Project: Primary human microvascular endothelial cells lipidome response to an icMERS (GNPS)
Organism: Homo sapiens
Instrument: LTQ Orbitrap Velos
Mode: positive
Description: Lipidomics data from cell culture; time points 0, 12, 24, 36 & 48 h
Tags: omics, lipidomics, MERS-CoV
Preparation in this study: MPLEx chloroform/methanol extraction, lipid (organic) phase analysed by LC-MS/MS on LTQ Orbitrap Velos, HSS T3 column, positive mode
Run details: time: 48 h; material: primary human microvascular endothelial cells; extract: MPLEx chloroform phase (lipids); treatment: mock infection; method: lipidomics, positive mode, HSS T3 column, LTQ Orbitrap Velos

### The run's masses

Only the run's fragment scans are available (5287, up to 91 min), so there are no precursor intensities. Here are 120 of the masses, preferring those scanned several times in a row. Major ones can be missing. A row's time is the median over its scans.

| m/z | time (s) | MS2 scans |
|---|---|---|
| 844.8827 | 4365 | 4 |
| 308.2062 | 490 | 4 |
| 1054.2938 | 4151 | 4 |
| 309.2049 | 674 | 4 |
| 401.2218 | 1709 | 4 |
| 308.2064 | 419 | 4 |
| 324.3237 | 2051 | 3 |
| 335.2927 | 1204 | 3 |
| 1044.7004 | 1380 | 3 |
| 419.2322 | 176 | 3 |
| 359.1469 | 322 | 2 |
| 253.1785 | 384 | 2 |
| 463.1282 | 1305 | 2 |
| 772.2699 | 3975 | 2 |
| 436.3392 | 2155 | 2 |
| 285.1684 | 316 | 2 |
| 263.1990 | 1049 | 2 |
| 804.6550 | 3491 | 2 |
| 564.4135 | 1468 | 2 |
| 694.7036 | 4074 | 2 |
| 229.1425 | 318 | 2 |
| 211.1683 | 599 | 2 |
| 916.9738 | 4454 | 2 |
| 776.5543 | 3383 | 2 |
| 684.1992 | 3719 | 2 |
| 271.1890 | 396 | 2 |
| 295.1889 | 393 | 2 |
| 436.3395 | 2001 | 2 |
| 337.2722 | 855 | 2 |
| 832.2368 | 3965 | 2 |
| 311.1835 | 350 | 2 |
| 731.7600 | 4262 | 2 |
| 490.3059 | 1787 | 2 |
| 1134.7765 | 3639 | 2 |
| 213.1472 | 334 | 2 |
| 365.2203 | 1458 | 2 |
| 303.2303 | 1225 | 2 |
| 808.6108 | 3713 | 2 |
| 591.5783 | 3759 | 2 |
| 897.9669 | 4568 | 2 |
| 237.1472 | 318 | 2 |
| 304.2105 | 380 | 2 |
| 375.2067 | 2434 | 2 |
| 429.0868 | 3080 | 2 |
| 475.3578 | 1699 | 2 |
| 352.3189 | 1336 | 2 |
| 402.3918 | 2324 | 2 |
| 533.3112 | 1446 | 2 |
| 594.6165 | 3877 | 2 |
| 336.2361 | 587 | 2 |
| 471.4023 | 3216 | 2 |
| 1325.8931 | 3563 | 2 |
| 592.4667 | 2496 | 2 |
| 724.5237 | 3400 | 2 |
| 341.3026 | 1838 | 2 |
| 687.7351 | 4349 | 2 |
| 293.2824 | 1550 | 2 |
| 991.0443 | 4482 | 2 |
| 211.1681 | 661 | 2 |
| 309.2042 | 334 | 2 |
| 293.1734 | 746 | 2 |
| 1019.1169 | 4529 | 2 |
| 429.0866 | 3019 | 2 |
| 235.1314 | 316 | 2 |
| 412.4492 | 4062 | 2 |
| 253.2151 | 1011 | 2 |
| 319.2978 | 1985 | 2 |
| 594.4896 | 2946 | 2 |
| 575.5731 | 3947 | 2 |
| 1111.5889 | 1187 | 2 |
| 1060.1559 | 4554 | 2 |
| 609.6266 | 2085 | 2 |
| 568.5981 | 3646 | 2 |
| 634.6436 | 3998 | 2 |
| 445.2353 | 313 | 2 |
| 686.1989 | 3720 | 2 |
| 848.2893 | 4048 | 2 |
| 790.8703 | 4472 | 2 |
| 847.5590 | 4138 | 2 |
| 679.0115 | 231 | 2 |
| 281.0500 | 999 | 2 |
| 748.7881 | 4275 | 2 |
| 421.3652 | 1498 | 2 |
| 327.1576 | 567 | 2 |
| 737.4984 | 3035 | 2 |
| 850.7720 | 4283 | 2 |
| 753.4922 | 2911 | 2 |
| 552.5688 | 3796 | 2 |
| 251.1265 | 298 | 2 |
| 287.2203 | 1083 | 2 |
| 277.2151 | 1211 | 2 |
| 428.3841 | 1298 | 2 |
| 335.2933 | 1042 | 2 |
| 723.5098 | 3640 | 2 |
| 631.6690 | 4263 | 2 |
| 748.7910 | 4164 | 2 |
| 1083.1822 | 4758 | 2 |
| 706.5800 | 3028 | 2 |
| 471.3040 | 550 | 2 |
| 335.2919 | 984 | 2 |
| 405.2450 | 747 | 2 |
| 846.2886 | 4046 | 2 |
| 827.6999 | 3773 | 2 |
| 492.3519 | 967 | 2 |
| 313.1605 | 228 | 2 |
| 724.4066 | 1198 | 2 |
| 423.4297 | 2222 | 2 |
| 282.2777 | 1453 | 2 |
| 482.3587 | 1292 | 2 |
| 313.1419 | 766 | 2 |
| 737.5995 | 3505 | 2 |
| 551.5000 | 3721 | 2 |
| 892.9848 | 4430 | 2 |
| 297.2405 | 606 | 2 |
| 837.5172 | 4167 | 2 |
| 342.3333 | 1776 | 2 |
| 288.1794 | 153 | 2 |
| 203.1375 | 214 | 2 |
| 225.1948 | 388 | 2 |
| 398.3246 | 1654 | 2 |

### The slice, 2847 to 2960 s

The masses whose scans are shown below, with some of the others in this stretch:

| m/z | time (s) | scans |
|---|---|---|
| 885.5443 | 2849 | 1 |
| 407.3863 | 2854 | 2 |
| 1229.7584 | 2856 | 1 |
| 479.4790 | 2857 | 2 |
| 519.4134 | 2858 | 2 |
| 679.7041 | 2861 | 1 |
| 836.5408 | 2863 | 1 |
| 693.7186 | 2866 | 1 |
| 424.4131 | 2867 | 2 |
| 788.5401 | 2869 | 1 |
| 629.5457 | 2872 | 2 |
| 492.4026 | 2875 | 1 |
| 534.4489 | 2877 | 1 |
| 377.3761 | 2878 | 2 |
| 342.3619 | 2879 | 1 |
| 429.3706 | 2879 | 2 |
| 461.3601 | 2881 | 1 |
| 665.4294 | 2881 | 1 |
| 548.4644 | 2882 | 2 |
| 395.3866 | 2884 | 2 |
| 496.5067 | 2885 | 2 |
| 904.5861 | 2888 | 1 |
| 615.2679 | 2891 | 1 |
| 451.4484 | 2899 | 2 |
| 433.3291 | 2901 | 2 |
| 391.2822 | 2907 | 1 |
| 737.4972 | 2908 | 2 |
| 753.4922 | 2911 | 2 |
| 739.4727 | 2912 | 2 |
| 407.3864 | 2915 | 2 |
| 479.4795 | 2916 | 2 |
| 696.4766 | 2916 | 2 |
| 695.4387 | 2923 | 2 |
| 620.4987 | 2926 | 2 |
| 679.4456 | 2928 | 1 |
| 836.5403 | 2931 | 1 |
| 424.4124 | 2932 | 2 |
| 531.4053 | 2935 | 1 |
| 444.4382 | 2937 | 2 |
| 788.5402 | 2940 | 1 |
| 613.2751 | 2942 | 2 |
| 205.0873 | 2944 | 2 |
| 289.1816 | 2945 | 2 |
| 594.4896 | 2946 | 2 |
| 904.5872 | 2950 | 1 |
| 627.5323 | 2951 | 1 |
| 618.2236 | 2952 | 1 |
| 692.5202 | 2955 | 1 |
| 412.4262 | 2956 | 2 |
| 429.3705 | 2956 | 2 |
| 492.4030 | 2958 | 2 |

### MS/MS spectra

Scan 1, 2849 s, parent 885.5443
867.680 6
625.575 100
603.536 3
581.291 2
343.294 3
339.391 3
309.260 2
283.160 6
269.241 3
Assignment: C47H82O13P+; most likely C47H81O13P as [M+H]+. No structure assigned. This scan alone may not settle the call. Confidence 0.89.
Peak assignments: 625.575 = C39H77O5+

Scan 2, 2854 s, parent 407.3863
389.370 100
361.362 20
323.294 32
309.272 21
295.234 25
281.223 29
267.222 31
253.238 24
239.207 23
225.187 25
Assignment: Best ion formula, uncertain: C27H51O2+. Much of the strong signal is not assigned to this ion.

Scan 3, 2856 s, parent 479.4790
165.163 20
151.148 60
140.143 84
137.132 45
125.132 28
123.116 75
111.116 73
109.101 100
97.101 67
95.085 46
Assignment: Best ion formula, uncertain: C32H63O2+. This scan alone may not settle the call. Confidence 0.78.
Peak assignments: 95.085 = C7H11+; 97.101 = C7H13+; 109.101 = C8H13+; 111.116 = C8H15+; 123.116 = C9H15+; 125.132 = C9H17+; 137.132 = C10H17+; 151.148 = C11H19+; 165.163 = C12H21+

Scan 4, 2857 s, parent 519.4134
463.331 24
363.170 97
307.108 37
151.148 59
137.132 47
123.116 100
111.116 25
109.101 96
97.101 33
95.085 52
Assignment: Fragments with one fitting formula: 151.148 C11H19+, 137.132 C10H17+, 123.116 C9H15+, 111.116 C8H15+, 109.101 C8H13+, 97.101 C7H13+, 95.085 C7H11+.

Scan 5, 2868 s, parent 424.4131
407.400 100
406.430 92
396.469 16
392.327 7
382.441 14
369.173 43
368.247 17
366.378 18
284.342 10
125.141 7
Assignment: Best ion formula, uncertain: C27H54NO2+. This ion alone may not settle the call. Much of the strong signal is not assigned to this ion.

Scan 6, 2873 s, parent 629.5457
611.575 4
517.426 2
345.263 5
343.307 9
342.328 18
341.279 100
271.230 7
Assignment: Best ion formula, uncertain: C41H73O4+. Much of the strong signal is not assigned to this ion.

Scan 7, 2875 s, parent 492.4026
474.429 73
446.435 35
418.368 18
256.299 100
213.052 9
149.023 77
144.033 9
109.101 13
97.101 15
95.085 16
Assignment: Best ion formula, uncertain: C30H54NO4+. The call may need more than this one scan. Confidence 0.54.
Peak assignments: 95.085 = C7H11+; 97.101 = C7H13+; 109.101 = C8H13+; 149.023 = C8H5O3+; 256.299 = C17H38N+; 418.368 = C27H48NO2+

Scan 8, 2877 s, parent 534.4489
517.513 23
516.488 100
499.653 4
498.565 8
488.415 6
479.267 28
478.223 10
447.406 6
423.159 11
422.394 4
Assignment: Best ion formula, uncertain: C33H60NO4+. This scan alone may not settle the call. Much of the strong signal is not assigned to this ion.

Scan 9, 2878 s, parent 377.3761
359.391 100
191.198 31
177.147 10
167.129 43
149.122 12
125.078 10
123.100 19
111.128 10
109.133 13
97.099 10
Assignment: Best ion formula, uncertain: C26H49O+. This scan alone may not settle the call. Much of the strong signal is not assigned to this ion.

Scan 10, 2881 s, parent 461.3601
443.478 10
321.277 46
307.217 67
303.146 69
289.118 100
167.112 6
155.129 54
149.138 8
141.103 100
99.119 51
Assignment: Fragments with one fitting formula: 155.129 C7H15N4+, 149.138 C5H17N4O+.

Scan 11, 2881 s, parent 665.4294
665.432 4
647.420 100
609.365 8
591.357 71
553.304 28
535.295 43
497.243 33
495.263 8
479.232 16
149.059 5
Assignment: Neutral losses: H2O to 647.420. Formula candidates: C43H57N2O4+, score 0.24.

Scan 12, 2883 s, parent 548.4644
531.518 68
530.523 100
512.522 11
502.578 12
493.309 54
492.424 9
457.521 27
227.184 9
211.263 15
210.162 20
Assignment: Best ion formula, uncertain: C34H62NO4+. This scan alone may not settle the call. Much of the strong signal is not assigned to this ion.

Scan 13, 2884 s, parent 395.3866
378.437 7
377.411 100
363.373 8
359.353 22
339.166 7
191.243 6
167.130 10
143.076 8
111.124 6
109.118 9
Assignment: Composition C26H51O2+; not identified further. This scan alone may not settle the call. Much of the strong signal is not assigned to this ion.

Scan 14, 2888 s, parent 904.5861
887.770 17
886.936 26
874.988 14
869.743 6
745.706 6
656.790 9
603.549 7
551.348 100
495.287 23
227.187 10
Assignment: A weak lead: PI 38:4, C47H83O13P, [M+NH4]+. Confidence 0.58.
Peak assignments: 551.348 = C31H52O6P+

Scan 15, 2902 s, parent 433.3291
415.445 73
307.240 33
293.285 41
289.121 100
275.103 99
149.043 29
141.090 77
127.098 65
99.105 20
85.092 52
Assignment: Best ion formula, uncertain: C27H45O4+. Much of the strong signal is not assigned to this ion.

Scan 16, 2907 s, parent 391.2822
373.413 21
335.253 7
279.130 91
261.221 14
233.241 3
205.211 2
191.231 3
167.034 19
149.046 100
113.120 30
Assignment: Best ion formula, uncertain: C24H39O4+. Much of the strong signal is not assigned to this ion.

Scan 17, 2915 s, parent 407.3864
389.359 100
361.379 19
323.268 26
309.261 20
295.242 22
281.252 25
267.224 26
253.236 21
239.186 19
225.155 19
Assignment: Composition C27H51O2+; not identified further. This scan alone may not settle the call. Much of the strong signal is not assigned to this ion.

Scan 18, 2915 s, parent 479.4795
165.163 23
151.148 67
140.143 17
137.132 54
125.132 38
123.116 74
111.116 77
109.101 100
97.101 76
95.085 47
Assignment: Best ion formula, uncertain: C32H63O2+. This scan alone may not settle the call. Confidence 0.81.
Peak assignments: 95.085 = C7H11+; 97.101 = C7H13+; 109.101 = C8H13+; 111.116 = C8H15+; 123.116 = C9H15+; 125.132 = C9H17+; 137.132 = C10H17+; 151.148 = C11H19+; 165.163 = C12H21+

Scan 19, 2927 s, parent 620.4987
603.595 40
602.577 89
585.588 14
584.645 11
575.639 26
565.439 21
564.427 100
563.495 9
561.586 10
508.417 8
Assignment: Composition C34H71NO6P+; not identified further. This scan alone may not settle the call.

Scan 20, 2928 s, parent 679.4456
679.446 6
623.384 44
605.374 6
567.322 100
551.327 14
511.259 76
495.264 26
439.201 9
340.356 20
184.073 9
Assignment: Neutral losses: C4H8 to 623.384. Formula candidates: C32H63N4O11+, score 0.10.

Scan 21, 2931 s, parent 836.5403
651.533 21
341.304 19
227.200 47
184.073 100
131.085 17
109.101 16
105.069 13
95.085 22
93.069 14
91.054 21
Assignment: C46H79NO10P+; most likely C46H78NO10P as [M+H]+. No structure assigned. Confidence 0.96.
Peak assignments: 91.054 = C7H7+; 93.069 = C7H9+; 95.085 = C7H11+; 105.069 = C8H9+; 109.101 = C8H13+; 131.085 = C10H11+; 184.073 = C5H15NO4P+; 227.200 = C14H27O2+; 341.304 = C21H41O3+

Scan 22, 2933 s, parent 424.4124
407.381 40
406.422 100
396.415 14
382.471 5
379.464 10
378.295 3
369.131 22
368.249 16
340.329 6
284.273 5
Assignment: Best ion formula, uncertain: C27H54NO2+. Much of the strong signal is not assigned to this ion.

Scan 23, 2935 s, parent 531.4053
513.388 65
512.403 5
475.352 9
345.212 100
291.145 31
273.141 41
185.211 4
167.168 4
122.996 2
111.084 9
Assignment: Best ion formula, uncertain: C30H59O5S+. This scan alone may not settle the call.

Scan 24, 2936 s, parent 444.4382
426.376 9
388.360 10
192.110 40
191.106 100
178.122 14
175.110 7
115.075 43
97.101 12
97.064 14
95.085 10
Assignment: Best ion formula, uncertain: C27H58NO3+. This scan alone may not settle the call.

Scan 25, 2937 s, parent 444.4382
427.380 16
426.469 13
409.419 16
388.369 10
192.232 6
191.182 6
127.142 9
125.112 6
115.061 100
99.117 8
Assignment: Best ion formula, uncertain: C27H58NO3+. This scan alone may not settle the call.

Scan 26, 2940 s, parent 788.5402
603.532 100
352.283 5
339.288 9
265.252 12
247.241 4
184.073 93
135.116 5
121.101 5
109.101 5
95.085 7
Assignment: [M+H]+ of PS 36:2, C42H78NO10P (rule-based lipid annotation).
Peak assignments: 95.085 = C7H11+; 109.101 = C8H13+; 121.101 = C9H13+; 135.116 = C10H15+; 265.252 = C18H33O+; 339.288 = C21H39O3+; 352.283 = C21H38NO3+; 603.532 = C39H71O4+

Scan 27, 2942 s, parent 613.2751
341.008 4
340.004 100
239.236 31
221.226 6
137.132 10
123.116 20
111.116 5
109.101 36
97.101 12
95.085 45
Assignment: Fragments with one fitting formula: 137.132 C10H17+, 123.116 C9H15+, 111.116 C8H15+, 109.101 C8H13+, 97.101 C7H13+, 95.085 C7H11+. Formula candidates: C30H46O11P+, score 0.11.

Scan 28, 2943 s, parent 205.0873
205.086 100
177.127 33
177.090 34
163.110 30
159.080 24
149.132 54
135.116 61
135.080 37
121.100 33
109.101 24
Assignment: Fragments with one fitting formula: 135.080 C9H11O+, 109.101 C8H13+.

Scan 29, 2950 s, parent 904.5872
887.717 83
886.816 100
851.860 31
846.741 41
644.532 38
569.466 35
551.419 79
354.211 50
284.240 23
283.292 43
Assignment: Best ion formula, uncertain: C47H87NO13P+.

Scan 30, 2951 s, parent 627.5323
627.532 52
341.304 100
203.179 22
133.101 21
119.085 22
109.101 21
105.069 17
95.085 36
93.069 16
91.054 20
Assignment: C41H71O4+; most likely C41H72O5 as [M+H-H2O]+. No structure assigned. Confidence 0.95. Likely class: Glycerolipids.
Peak assignments: 91.054 = C7H7+; 93.069 = C7H9+; 95.085 = C7H11+; 105.069 = C8H9+; 109.101 = C8H13+; 119.085 = C9H11+; 133.101 = C10H13+; 203.179 = C15H23+; 341.304 = C21H41O3+; 627.532 = precursor

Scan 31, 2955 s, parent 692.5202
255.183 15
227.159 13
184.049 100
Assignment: C37H75NO8P+; most likely C37H74NO8P as [M+H]+. No structure assigned. This scan alone may not settle the call. Confidence 0.84.

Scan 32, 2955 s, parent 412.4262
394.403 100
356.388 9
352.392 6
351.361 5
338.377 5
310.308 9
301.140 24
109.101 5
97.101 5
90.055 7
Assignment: Fragments with one fitting formula: 97.101 C7H13+, 90.055 C3H8NO2+.

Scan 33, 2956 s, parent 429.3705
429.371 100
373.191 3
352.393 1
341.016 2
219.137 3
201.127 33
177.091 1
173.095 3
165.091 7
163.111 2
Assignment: Best ion formula, uncertain: C29H49O2+. Confidence 0.68.
Peak assignments: 163.111 = C11H15O+; 165.091 = C10H13O2+; 173.095 = C12H13O+; 201.127 = C14H17O+; 219.137 = C14H19O2+; 429.371 = precursor

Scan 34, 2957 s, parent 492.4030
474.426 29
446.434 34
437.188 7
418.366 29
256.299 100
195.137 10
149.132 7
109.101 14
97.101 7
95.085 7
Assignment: Fragments with one fitting formula: 149.132 C11H17+, 109.101 C8H13+, 97.101 C7H13+, 95.085 C7H11+.

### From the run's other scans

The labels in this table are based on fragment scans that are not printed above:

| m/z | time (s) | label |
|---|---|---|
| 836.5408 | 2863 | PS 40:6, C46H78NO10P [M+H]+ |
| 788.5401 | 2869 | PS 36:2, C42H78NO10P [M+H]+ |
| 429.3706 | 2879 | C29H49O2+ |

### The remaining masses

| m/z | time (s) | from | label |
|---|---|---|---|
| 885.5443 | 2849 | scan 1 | probably C47H81O13P [M+H]+ |
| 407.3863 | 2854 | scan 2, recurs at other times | tentatively C27H51O2+ (the spectrum may be mixed) (perhaps background, or a peak's tail) |
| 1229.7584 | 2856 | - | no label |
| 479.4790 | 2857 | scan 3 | tentatively C32H63O2+ |
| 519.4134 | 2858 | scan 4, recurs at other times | no label (perhaps background, or a peak's tail) |
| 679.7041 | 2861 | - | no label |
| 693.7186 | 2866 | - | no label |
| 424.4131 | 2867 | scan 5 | tentatively C27H54NO2+ (the spectrum may be mixed) |
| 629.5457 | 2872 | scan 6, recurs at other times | tentatively C41H73O4+ (the spectrum may be mixed) (perhaps background, or a peak's tail) |
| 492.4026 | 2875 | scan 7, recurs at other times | tentatively C30H54NO4+ (perhaps background, or a peak's tail) |
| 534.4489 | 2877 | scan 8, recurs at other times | tentatively C33H60NO4+ (the spectrum may be mixed) (perhaps background, or a peak's tail) |
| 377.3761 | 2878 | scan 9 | tentatively C26H49O+ (the spectrum may be mixed) |
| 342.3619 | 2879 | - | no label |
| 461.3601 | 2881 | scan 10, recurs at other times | no label (perhaps background, or a peak's tail) |
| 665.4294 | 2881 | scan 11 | no label |
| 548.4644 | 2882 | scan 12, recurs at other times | tentatively C34H62NO4+ (the spectrum may be mixed) (perhaps background, or a peak's tail) |
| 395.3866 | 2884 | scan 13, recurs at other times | probably C26H51O2+ (the spectrum may be mixed) (perhaps background, or a peak's tail) |
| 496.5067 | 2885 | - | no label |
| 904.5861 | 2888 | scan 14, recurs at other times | tentatively PI 38:4, C47H83O13P [M+NH4]+ (perhaps background, or a peak's tail) |
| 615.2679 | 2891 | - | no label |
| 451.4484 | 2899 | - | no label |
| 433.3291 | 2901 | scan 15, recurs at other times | tentatively C27H45O4+ (the spectrum may be mixed) (perhaps background, or a peak's tail) |
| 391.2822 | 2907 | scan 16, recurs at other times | tentatively C24H39O4+ (the spectrum may be mixed) (perhaps background, or a peak's tail) |
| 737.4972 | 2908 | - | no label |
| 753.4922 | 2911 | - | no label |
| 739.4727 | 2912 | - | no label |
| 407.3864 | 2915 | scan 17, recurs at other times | probably C27H51O2+ (the spectrum may be mixed) (perhaps background, or a peak's tail) |
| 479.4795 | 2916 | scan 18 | tentatively C32H63O2+ |
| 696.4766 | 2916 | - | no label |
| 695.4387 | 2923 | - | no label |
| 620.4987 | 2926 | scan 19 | probably C34H71NO6P+ |
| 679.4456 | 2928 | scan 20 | no label |
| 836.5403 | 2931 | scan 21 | probably C46H78NO10P [M+H]+ |
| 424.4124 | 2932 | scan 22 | tentatively C27H54NO2+ (the spectrum may be mixed) |
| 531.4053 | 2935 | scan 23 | tentatively C30H59O5S+ |
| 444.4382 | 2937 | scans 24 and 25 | tentatively C27H58NO3+ |
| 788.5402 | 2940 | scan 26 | PS 36:2, C42H78NO10P [M+H]+ |
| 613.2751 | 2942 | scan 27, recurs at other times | no label (perhaps background, or a peak's tail) |
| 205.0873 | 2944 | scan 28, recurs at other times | no label (perhaps background, or a peak's tail) |
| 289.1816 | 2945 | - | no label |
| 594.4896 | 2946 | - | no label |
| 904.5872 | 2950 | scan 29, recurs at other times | tentatively C47H87NO13P+ (perhaps background, or a peak's tail) |
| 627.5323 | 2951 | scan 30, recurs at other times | probably C41H72O5 [M+H-H2O]+ (perhaps background, or a peak's tail) |
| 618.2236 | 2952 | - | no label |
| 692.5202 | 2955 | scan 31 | probably C37H74NO8P [M+H]+ |
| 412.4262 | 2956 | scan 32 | no label |
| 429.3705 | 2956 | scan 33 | tentatively C29H49O2+ |
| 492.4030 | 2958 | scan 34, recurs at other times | no label (perhaps background, or a peak's tail) |